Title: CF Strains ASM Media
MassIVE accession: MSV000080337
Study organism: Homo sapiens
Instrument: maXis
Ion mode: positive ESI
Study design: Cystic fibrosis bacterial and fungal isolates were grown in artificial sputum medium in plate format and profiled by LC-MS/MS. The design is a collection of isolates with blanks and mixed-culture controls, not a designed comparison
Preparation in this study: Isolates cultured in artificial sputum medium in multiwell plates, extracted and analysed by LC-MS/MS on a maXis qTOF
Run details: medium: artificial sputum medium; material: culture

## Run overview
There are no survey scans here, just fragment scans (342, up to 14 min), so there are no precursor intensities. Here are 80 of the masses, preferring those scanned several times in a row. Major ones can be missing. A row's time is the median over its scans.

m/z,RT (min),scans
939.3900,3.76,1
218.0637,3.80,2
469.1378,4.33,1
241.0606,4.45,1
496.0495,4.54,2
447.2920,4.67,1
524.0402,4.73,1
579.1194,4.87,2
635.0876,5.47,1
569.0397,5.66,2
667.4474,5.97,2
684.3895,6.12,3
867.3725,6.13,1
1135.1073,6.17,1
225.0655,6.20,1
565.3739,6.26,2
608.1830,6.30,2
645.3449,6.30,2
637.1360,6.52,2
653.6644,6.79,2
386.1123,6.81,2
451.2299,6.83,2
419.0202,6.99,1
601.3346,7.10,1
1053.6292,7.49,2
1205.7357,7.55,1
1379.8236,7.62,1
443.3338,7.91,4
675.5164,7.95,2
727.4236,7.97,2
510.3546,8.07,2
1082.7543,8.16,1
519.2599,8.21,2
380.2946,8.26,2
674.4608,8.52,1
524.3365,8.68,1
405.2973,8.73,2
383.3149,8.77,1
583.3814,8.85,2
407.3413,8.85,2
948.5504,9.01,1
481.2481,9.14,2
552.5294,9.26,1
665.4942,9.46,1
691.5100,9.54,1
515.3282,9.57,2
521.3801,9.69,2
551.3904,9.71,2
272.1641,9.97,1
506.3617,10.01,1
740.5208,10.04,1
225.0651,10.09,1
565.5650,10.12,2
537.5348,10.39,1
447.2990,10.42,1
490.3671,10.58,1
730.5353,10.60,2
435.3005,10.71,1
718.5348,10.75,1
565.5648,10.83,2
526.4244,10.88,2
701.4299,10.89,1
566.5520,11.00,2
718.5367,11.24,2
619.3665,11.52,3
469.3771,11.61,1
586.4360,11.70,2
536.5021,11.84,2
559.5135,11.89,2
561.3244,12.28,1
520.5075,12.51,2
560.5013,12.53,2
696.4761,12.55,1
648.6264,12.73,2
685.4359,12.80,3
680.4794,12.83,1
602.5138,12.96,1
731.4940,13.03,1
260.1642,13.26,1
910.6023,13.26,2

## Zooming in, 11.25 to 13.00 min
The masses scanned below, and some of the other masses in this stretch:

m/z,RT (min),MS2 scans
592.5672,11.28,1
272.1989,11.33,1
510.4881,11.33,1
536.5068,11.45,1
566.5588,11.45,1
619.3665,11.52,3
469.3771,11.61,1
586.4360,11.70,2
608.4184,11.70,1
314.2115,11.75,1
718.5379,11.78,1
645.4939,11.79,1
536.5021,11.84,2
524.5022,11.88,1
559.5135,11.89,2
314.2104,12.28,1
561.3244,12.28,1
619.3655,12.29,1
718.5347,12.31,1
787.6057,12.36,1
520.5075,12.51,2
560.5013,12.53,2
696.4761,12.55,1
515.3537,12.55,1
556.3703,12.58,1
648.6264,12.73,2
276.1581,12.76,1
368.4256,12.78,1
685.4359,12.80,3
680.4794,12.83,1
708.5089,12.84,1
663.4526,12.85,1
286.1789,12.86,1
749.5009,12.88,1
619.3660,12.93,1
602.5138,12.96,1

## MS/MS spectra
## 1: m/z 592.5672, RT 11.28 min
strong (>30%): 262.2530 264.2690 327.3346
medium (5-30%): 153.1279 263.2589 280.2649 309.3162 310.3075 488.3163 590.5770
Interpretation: [M+H]+ of Cer 38:2;O2, C38H73NO3 (rule-based lipid annotation).
Peak formulas, by exact mass: 309.3162 C21H41O+; 280.2649 C18H34NO+; 264.2690 C18H34N+; 262.2530 C18H32N+; 153.1279 C10H17O+

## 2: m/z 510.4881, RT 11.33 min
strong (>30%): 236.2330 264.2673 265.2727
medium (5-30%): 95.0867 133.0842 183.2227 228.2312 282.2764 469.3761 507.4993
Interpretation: Fragments are those of a ceramide. Mass fits Cer 18:1;O2/14:0, C32H63NO3, as [M+H]+. Double-bond positions are not determined.
Peak formulas, by exact mass: 264.2673 C18H34N+; 228.2312 C14H30NO+; 95.0867 C7H11+

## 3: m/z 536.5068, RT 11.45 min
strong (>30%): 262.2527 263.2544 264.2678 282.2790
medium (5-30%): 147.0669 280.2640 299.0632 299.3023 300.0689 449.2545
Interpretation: Lipid: Cer 34:2;O2 (C34H65NO3, [M+H]+). Sum composition; the individual chains are not resolved.
Peak formulas, by exact mass: 282.2790 C18H36NO+; 280.2640 C18H34NO+; 264.2678 C18H34N+; 262.2527 C18H32N+

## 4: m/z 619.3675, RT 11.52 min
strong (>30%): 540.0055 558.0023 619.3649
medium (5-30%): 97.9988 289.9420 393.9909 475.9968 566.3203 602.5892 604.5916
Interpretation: No annotation.

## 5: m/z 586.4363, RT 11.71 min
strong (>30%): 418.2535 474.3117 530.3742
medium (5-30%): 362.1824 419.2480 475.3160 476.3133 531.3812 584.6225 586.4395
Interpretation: Tentative composition C38H56N3O2+. Confidence 0.58.
Peak formulas, by exact mass: 586.4395 C38H56N3O2+ precursor; 530.3742 C34H48N3O2+; 474.3117 C30H40N3O2+

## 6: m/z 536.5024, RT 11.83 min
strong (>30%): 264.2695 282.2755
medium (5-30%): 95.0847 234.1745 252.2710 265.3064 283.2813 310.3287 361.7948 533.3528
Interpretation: Likely formula C34H65NO3 ([M+H]+, ion C34H66NO3+).

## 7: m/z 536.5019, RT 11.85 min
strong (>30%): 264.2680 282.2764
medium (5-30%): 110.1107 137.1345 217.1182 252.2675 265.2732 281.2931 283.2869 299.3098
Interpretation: Lipid: Cer 18:1;O2/16:1 (C34H65NO3, [M+H]+). Double-bond positions are not determined.
Peak formulas, by exact mass: 264.2680 C18H34N+; 252.2675 C17H34N+

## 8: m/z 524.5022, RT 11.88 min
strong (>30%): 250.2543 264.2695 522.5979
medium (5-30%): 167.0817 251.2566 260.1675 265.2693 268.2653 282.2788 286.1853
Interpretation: Lipid: Cer 33:1;O2 (C33H65NO3, [M+H]+). Only the total of carbons and double bonds is known.
Peak formulas, by exact mass: 282.2788 C18H36NO+; 268.2653 C17H34NO+; 264.2695 C18H34N+; 250.2543 C17H32N+

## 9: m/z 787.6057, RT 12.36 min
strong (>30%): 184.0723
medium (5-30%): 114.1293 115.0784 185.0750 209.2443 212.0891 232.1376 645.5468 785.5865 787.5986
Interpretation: Tentative composition C44H85NO8P+. What was isolated is the M+1 isotope of that ion. Confidence 0.85.

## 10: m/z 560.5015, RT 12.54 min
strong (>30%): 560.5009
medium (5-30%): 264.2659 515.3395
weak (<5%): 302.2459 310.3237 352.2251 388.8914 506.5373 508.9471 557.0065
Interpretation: Ion formula C34H67NNaO3+; adduct and structure open. This ion alone may not settle the call.

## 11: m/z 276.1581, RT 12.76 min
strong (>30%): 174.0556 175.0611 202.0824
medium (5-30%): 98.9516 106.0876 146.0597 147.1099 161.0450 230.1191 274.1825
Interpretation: Tentative composition C16H22NO3+.

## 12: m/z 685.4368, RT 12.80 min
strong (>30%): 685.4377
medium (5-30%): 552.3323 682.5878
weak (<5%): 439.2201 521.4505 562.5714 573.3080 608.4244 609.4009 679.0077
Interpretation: Ion formula C42H63NaO4P+; adduct and structure open. This ion alone may not settle the call.

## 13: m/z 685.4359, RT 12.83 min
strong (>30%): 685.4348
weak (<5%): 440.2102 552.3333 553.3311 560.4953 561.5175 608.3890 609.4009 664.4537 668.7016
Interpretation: Tentative composition C42H63NaO4P+. This ion alone may not settle the call.

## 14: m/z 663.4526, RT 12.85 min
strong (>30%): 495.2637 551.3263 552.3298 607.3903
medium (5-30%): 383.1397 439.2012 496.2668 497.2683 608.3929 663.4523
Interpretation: Level 2: Tris(2,4-di-tert-butylphenyl)phosphate | C42H63O4P | [M+H]+ | c1(OP(=O)(Oc2ccc(C(C)(C)C)cc2C(C)(C)C)Oc2ccc(C(C)(C)C)cc2C(C)(C)C)ccc(C(C)(C)C)cc1C(C)(C)C. (Organic phosphoric acids and derivatives).
Peak formulas, by exact mass: 663.4523 C42H64O4P+ precursor; 607.3903 C38H56O4P+; 551.3263 C34H48O4P+; 495.2637 C30H40O4P+; 439.2012 C26H32O4P+; 383.1397 C22H24O4P+

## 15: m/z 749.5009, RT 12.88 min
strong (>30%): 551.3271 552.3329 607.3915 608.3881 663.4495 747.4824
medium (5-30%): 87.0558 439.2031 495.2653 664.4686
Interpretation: Small ions: 87.0558 C3H7N2O+.

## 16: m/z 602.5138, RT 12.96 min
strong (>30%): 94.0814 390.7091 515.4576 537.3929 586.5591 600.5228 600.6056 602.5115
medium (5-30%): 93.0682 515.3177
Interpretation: Tentative composition C36H69NNaO4+. This ion alone may not settle the call.

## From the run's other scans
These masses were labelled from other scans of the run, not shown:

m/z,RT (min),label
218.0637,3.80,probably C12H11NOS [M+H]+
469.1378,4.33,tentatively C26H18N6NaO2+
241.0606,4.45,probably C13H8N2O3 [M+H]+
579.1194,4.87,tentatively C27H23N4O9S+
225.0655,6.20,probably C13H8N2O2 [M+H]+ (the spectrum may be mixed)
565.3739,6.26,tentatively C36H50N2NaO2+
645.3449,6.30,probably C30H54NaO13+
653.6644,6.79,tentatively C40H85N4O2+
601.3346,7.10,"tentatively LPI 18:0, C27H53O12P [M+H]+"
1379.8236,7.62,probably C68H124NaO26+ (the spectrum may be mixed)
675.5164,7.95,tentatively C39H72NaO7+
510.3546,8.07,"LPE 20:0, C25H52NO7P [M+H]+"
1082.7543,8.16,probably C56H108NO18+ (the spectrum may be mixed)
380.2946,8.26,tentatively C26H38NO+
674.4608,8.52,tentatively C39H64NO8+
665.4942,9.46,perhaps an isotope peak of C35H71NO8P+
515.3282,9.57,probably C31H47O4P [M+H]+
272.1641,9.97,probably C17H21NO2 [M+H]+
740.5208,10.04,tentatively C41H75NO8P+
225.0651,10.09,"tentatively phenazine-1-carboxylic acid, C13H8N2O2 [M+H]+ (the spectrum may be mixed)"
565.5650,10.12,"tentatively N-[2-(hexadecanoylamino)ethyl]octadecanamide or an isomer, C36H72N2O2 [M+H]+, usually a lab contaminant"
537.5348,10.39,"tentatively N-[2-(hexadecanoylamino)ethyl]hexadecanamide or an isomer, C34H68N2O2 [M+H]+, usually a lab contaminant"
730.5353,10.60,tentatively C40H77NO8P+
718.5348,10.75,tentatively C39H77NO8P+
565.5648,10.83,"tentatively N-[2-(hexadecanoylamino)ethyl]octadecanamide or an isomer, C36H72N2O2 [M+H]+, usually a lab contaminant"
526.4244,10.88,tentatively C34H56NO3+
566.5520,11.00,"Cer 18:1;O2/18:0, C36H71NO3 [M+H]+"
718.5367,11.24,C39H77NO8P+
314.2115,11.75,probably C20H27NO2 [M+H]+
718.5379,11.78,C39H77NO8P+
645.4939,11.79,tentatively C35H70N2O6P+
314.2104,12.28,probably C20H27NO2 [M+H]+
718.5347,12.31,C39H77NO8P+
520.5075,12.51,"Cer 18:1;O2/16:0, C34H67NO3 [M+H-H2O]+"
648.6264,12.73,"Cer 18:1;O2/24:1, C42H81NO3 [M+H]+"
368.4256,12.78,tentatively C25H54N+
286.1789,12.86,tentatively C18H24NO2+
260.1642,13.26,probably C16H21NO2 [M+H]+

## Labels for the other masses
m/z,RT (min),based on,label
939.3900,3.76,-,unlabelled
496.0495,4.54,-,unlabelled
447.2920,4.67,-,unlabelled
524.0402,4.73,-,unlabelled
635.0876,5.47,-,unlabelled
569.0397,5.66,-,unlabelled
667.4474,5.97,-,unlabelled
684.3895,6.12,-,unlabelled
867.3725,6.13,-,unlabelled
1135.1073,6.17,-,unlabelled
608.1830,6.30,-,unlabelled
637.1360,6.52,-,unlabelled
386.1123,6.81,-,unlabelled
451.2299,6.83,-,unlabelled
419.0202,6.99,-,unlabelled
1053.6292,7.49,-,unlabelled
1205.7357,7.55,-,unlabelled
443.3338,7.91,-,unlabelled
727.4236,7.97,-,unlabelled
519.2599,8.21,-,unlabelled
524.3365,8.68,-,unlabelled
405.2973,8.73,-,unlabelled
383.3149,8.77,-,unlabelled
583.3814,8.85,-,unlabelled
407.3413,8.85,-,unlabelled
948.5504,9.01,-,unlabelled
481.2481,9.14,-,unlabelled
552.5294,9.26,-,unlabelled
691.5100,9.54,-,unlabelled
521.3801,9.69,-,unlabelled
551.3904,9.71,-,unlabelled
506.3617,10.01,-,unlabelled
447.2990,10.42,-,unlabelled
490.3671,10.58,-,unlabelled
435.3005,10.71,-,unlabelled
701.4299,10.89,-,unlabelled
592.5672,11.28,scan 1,"Cer 38:2;O2, C38H73NO3 [M+H]+"
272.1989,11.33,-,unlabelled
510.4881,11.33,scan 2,"Cer 18:1;O2/14:0, C32H63NO3 [M+H]+"
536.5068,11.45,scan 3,"Cer 34:2;O2, C34H65NO3 [M+H]+"
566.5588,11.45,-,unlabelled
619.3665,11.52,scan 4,unlabelled
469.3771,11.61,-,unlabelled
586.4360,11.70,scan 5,tentatively C38H56N3O2+
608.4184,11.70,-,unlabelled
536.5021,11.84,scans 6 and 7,"Cer 18:1;O2/16:1, C34H65NO3 [M+H]+"
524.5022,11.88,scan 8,"Cer 33:1;O2, C33H65NO3 [M+H]+"
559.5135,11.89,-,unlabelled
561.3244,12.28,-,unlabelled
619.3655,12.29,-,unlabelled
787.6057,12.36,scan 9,perhaps an isotope peak of C44H85NO8P+
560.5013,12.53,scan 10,probably C34H67NNaO3+
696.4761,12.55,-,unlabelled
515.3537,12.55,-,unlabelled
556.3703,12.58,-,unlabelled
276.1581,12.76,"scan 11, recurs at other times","tentatively C16H22NO3+ (perhaps background, or a peak's tail)"
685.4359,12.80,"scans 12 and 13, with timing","probably [M+Na]+ of the molecule that gives 663.4526 (putatively Tris(2,4-di-tert-butylphenyl)phosphate), usually a lab contaminant"
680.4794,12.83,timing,"probably [M+NH4]+ of the molecule that gives 663.4526 (putatively Tris(2,4-di-tert-butylphenyl)phosphate), usually a lab contaminant"
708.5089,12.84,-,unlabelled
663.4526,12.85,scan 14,"putatively Tris(2,4-di-tert-butylphenyl)phosphate, C42H63O4P [M+H]+, usually a lab contaminant"
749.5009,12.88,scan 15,unlabelled
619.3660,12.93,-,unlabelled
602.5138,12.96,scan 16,tentatively C36H69NNaO4+
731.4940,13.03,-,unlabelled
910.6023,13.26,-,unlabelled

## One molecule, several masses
- At 12.85 min, 3 masses probably come from one molecule, putatively Tris(2,4-di-tert-butylphenyl)phosphate (C42H63O4P), usually a lab contaminant: 663.4526 [M+H]+, 685.4359 [M+Na]+ and 680.4794 [M+NH4]+.